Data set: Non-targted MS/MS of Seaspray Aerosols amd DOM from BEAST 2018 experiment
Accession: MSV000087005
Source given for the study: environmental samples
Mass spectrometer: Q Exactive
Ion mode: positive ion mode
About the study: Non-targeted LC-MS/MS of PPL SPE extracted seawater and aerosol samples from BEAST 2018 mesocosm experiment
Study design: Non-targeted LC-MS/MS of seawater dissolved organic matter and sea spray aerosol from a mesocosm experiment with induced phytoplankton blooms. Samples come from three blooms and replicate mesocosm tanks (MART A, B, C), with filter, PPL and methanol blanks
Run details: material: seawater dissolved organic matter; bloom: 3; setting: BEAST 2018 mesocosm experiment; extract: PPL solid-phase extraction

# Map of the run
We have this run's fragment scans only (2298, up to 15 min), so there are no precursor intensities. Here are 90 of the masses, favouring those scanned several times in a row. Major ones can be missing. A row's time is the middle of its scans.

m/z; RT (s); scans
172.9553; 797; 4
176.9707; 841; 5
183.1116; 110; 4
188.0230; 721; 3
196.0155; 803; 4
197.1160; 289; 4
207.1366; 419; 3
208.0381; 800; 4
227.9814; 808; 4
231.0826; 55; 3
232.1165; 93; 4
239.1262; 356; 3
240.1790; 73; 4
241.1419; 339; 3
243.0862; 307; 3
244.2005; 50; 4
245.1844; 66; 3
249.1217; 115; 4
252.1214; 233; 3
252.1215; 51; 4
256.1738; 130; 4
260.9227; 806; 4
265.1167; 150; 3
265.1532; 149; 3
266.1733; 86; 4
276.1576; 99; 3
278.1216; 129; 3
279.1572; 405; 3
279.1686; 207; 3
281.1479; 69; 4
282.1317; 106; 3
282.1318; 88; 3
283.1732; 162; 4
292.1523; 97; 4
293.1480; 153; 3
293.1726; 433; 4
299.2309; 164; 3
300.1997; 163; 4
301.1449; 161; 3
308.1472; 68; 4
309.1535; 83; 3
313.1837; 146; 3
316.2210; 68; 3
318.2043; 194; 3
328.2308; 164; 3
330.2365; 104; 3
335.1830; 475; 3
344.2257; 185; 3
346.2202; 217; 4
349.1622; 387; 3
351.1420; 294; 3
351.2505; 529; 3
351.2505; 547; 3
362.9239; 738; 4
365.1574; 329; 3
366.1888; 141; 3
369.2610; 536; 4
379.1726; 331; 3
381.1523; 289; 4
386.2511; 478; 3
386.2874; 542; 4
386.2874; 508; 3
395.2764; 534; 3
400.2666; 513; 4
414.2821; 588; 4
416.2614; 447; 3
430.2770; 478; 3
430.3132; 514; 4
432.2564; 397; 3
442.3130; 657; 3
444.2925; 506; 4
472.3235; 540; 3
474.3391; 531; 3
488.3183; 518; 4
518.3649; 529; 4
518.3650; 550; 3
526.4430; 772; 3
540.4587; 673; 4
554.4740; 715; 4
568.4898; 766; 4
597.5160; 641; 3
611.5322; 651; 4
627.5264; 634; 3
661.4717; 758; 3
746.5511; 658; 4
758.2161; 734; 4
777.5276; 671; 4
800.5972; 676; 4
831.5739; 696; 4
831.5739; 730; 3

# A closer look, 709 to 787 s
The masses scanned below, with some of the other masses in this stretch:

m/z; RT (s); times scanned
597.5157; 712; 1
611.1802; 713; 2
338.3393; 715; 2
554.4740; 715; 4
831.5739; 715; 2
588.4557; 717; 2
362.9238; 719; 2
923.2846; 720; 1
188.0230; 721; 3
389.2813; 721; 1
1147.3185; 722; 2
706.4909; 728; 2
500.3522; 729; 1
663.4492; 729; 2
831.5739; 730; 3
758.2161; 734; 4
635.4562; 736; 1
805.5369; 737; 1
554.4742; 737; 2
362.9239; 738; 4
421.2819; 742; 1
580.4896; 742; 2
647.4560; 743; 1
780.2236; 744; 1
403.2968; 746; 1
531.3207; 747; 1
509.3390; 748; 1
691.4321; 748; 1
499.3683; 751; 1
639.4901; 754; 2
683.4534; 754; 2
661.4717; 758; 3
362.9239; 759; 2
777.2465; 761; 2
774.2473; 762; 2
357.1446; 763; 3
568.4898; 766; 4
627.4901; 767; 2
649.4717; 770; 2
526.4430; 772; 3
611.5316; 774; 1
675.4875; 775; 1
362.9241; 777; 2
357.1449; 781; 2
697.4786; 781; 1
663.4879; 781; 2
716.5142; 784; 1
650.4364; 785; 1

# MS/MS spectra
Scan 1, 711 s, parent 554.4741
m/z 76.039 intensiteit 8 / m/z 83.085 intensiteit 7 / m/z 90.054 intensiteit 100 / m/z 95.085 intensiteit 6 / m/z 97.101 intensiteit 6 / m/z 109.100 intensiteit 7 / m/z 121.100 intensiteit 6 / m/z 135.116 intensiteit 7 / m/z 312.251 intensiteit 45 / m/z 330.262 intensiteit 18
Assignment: Ion formula C33H64NO5+; adduct and structure open. Likely class: Carboxylic acids and derivatives.
Fragment ions: m/z 330.262 C18H36NO4+; m/z 312.251 C18H34NO3+; m/z 135.116 C10H15+; m/z 121.100 C9H13+; m/z 109.100 C8H13+; m/z 97.101 C7H13+; m/z 95.085 C7H11+; m/z 90.054 C3H8NO2+; m/z 83.085 C6H11+; m/z 76.039 C2H6NO2+

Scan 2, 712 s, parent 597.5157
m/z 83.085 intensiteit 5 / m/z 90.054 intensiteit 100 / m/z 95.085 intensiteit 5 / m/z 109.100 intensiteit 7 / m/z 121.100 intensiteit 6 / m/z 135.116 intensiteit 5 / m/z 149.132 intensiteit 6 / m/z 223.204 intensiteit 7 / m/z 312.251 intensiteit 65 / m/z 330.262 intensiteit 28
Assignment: Ion formula C35H69N2O5+; adduct and structure open. Likely class: Carboxylic acids and derivatives.
Fragment ions: m/z 330.262 C18H36NO4+; m/z 312.251 C18H34NO3+; m/z 223.204 C15H27O+; m/z 149.132 C11H17+; m/z 135.116 C10H15+; m/z 121.100 C9H13+; m/z 109.100 C8H13+; m/z 95.085 C7H11+; m/z 90.054 C3H8NO2+; m/z 83.085 C6H11+

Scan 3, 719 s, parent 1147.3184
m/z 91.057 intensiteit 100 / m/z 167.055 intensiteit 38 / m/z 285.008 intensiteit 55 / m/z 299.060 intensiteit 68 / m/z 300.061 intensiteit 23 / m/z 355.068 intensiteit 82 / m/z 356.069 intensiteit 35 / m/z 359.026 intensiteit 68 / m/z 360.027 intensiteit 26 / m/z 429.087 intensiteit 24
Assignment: Reads as siloxane background ion.

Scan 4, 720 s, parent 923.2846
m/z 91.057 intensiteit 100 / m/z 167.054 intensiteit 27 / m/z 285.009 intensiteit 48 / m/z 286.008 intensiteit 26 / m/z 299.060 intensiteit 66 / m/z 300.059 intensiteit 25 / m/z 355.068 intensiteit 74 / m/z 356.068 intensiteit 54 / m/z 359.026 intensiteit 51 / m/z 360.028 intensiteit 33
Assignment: Reads as siloxane background ion.

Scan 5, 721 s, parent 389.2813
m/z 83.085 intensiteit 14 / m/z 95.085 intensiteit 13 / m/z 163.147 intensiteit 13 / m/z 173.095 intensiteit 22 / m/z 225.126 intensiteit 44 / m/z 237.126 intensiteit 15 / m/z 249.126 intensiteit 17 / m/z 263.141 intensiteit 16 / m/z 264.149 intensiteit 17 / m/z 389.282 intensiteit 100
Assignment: Formula only (level 4): ion C28H37O+; adduct uncertain.
Fragment ions: m/z 389.282 C28H37O+ (precursor); m/z 264.149 C19H20O+•; m/z 263.141 C19H19O+; m/z 249.126 C18H17O+; m/z 237.126 C17H17O+; m/z 225.126 C16H17O+; m/z 173.095 C12H13O+; m/z 163.147 C12H19+; m/z 95.085 C7H11+; m/z 83.085 C6H11+

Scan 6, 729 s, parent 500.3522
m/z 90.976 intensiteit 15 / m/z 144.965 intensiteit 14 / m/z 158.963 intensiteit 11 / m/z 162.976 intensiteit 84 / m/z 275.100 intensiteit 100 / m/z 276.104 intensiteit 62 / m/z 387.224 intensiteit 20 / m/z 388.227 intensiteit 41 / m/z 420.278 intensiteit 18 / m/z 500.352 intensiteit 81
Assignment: Likely formula C26H53O5P ([M+Na]+, ion C26H53NaO5P+). What was isolated is the M+1 isotope of that ion.

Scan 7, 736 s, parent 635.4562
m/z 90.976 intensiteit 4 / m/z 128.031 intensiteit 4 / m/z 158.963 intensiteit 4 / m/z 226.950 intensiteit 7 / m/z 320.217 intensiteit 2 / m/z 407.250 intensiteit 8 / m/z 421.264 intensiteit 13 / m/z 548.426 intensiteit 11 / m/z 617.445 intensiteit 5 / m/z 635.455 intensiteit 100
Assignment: [M+Na]+ of C34H64N2O7; a weak lead is CCCCCCCCCCC(CCCCCCCC(=O)NCC(=O)NC(CO)C(=O)O)OC(=O)CCCCCCCCC or something close to it. Likely class: Carboxylic acids and derivatives. This ion alone may not settle the call.
Fragment ions: m/z 635.455 C34H64N2NaO7+ (precursor); m/z 617.445 C34H62N2NaO6+ (H2O lost); m/z 421.264 C21H38N2NaO5+; m/z 407.250 C20H36N2NaO5+; m/z 320.217 C17H31NNaO3+; m/z 128.031 C3H7NNaO3+

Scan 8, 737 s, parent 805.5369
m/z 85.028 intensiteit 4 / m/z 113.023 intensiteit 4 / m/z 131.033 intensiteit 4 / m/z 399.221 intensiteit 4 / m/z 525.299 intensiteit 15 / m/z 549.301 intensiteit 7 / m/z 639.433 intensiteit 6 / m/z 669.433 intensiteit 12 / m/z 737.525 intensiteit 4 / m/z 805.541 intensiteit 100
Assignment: Small ions: 131.033 C5H7O4+, 113.023 C5H5O3+, 85.028 C4H5O2+.

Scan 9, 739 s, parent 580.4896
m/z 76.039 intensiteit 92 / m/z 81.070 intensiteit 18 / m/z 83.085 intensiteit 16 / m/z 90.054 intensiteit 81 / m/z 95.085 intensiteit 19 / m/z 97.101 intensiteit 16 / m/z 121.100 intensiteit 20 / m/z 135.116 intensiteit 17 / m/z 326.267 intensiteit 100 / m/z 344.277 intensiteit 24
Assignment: [M+H]+ of C35H65NO5; a weak lead is 2-[9-[(Z)-hexadec-9-enoyl]oxyheptadecanoylamino]acetic acid, CCCCCCC=CCCCCCCCC(=O)OC(CCCCCCCC)CCCCCCCC(=O)NCC(=O)O or something close to it. Likely class: Carboxylic acids and derivatives.
Fragment ions: m/z 344.277 C19H38NO4+; m/z 326.267 C19H36NO3+; m/z 135.116 C10H15+; m/z 121.100 C9H13+; m/z 97.101 C7H13+; m/z 95.085 C7H11+; m/z 90.054 C3H8NO2+; m/z 83.085 C6H11+; m/z 81.070 C6H9+; m/z 76.039 C2H6NO2+

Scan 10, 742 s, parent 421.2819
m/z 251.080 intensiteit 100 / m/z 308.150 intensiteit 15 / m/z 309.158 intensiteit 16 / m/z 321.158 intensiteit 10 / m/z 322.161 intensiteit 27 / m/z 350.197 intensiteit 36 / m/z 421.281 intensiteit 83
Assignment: Likely formula C27H36N2O2 ([M+H]+, ion C27H37N2O2+). Likely class: Anthracenes.
Ranked candidates for C27H36N2O2 [M+H]+: CCCCCCCCNc1ccc(NCCCCC)c2c1C(=O)c1ccccc1C2=O (in silico) 14%; 1-(2-ethylhexylamino)-4-(pentylamino)anthracene-9,10-dione, CCCCCNc1ccc(NCC(CC)CCCC)c2c1C(=O)c1ccccc1C2=O 6%; CCCCC(CC)CNc1ccc(NCCC(C)C)c2c1C(=O)c1ccccc1C2=O 4%; none of these 76%
Fragment ions: m/z 421.281 C27H37N2O2+ (precursor); m/z 350.197 C22H26N2O2+•; m/z 321.158 C20H21N2O2+; m/z 309.158 C19H21N2O2+; m/z 308.150 C19H20N2O2+•; m/z 251.080 C15H11N2O2+

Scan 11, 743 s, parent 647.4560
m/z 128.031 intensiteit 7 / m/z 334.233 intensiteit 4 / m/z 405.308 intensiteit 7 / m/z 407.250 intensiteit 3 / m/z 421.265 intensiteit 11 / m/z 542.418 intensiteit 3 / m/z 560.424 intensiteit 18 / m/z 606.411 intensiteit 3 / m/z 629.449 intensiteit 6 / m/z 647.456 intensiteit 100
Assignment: Likely formula C35H64N2O7 ([M+Na]+, ion C35H64N2NaO7+).
Ranked candidates for C35H64N2O7 [M+Na]+: CCCCC=CCCCCCCCC(=O)OC(CCCCCCCC)CCCCCCC(=O)NCC(=O)NC(CO)C(=O)O 22%; CC(C)CCCCCCCC=CCCC(=O)OC(CCCCCCCCCC(C)C)CC(=O)NCC(=O)NC(CO)C(=O)O (in silico) 9%; CCCCCC=CCCCCCCCC(=O)OC(CCCCCCC)CCCCCCC(=O)NCC(=O)NC(CO)C(=O)O 5%; none of these 64%
Fragment ions: m/z 647.456 C35H64N2NaO7+ (precursor); m/z 560.424 C32H59NNaO5+ (C3H5NO2 lost); m/z 542.418 C34H56NO4+; m/z 421.265 C21H38N2NaO5+; m/z 407.250 C22H35N2O5+; m/z 405.308 C24H41N2O3+; m/z 334.233 C18H33NNaO3+; m/z 128.031 C3H7NNaO3+

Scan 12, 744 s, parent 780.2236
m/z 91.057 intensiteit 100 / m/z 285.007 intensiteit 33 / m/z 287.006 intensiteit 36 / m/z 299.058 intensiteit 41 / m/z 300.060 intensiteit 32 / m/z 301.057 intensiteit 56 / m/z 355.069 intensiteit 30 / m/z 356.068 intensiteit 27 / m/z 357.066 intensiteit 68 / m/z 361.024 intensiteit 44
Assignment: Unassigned.

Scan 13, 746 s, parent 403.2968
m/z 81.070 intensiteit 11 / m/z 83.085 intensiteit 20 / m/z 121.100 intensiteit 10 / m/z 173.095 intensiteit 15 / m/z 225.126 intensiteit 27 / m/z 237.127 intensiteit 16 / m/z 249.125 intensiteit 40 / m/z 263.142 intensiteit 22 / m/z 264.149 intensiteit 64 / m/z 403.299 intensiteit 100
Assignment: Formula only (level 4): ion C29H39O+; adduct uncertain.
Fragment ions: m/z 403.299 C29H39O+ (precursor); m/z 264.149 C19H20O+•; m/z 263.142 C19H19O+; m/z 249.125 C18H17O+; m/z 237.127 C17H17O+; m/z 225.126 C16H17O+; m/z 173.095 C12H13O+; m/z 121.100 C9H13+; m/z 83.085 C6H11+; m/z 81.070 C6H9+

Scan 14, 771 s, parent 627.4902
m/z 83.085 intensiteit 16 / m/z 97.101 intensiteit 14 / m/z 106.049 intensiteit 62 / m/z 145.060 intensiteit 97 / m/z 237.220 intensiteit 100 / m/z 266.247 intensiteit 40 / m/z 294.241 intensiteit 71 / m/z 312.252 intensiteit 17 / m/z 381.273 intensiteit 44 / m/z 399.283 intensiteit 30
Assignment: Likely formula C35H66N2O7 ([M+H]+, ion C35H67N2O7+). Likely class: Carboxylic acids and derivatives.
Ranked candidates for C35H66N2O7 [M+H]+: NAGlySer 14:0/16:0, CCCCCCCCCCCCCC(=O)OC(CCCCCCCC)CCCCCCC(=O)NCC(=O)NC(CO)C(=O)O 9%; CC(C)CCCCCCCCCCC(=O)OC(CCCCCCCCCCC(C)C)CC(=O)NCC(=O)NC(CO)C(=O)O (in silico) 5%; CCCCCCCCCCCCCC(=O)OC(CCCCCCCCCCCCC)CC(=O)NCC(=O)NC(CO)C(=O)O (in silico) 3%; none of these 83%
Fragment ions: m/z 399.283 C21H39N2O5+; m/z 381.273 C21H37N2O4+; m/z 312.252 C18H34NO3+; m/z 294.241 C18H32NO2+; m/z 266.247 C17H32NO+; m/z 237.220 C16H29O+; m/z 145.060 C5H9N2O3+; m/z 106.049 C3H8NO3+; m/z 97.101 C7H13+; m/z 83.085 C6H11+

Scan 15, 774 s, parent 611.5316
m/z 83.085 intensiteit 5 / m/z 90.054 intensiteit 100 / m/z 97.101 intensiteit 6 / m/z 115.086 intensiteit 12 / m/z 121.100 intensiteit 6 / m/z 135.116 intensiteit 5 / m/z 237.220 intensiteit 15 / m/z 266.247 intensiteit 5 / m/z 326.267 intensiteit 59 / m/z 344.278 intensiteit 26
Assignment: Tentative composition C36H71N2O5+.
Fragment ions: m/z 344.278 C19H38NO4+; m/z 326.267 C19H36NO3+; m/z 266.247 C17H32NO+; m/z 237.220 C16H29O+; m/z 135.116 C10H15+; m/z 121.100 C9H13+; m/z 115.086 C5H11N2O+; m/z 97.101 C7H13+; m/z 90.054 C3H8NO2+; m/z 83.085 C6H11+

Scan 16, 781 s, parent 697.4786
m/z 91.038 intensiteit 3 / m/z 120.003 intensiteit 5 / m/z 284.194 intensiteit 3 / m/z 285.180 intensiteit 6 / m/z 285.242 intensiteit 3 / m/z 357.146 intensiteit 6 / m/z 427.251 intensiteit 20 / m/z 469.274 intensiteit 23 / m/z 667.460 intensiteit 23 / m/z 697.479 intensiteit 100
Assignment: Small ions: 91.038 C3H7O3+.

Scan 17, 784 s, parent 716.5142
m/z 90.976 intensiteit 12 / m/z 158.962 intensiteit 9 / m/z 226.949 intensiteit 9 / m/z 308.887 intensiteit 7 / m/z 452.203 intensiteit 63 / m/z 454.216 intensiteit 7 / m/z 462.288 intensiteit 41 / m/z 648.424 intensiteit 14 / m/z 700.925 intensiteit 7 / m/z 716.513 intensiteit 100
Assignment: Tentative composition C39H71N3NaO7+. This ion alone may not settle the call.

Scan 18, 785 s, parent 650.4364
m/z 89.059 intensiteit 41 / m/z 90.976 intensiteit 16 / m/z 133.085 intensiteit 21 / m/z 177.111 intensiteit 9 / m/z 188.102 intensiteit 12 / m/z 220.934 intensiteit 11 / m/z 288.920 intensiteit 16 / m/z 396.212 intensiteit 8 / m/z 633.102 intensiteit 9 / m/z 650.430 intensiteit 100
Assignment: Small ions: 133.085 C6H13O3+, 89.059 C4H9O2+.

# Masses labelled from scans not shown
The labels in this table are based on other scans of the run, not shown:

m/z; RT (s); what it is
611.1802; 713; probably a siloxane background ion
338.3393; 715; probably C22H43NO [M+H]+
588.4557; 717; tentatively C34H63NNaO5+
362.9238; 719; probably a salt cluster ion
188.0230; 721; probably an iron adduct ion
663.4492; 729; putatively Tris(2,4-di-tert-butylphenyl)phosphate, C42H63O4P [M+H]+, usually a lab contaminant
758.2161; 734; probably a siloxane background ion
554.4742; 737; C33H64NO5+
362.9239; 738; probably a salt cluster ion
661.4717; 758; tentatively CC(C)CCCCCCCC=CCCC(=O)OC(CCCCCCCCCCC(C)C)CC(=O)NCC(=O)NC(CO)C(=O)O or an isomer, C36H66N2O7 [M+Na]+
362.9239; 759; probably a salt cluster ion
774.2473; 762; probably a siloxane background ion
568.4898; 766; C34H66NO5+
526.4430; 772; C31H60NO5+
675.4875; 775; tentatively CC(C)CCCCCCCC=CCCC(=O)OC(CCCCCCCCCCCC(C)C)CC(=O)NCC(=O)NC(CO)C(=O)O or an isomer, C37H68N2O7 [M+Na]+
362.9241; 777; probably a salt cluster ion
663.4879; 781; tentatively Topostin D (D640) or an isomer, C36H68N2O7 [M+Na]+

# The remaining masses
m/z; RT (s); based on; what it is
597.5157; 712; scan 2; C35H69N2O5+
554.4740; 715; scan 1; C33H64NO5+
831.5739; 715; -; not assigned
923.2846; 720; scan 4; probably a siloxane background ion
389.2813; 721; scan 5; C28H37O+
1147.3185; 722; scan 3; probably a siloxane background ion
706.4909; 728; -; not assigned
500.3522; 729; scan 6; perhaps an isotope peak of C26H53NaO5P+
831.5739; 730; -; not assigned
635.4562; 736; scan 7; tentatively CCCCCCCCCCC(CCCCCCCC(=O)NCC(=O)NC(CO)C(=O)O)OC(=O)CCCCCCCCC or an isomer, C34H64N2O7 [M+Na]+
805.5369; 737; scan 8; not assigned
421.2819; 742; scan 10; probably C27H36N2O2 [M+H]+
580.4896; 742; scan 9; tentatively 2-[9-[(Z)-hexadec-9-enoyl]oxyheptadecanoylamino]acetic acid or an isomer, C35H65NO5 [M+H]+
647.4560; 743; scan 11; probably C35H64N2O7 [M+Na]+
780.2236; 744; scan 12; not assigned
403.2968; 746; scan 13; C29H39O+
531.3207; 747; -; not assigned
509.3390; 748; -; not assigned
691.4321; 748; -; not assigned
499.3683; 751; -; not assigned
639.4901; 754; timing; probably [M+H]+ of the molecule that gives 661.4717 (C36H66N2O7)
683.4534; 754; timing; probably [M+2Na-H]+ of the molecule that gives 661.4717 (C36H66N2O7)
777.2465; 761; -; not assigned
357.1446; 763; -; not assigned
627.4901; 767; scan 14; probably C35H66N2O7 [M+H]+
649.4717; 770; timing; probably [M+Na]+ of the molecule that gives 627.4901 (C35H66N2O7)
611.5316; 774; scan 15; tentatively C36H71N2O5+
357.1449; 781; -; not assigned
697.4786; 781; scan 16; not assigned
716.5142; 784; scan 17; tentatively C39H71N3NaO7+
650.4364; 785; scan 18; not assigned

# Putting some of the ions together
- At 758 s, 3 masses probably come from one molecule, tentatively CC(C)CCCCCCCC=CCCC(=O)OC(CCCCCCCCCCC(C)C)CC(=O)NCC(=O)NC(CO)C(=O)O or an isomer (C36H66N2O7): 661.4717 [M+Na]+, 639.4901 [M+H]+ and 683.4534 [M+2Na-H]+.
- At 767 s, 2 masses probably come from one molecule, C35H66N2O7: 627.4901 [M+H]+ and 649.4717 [M+Na]+.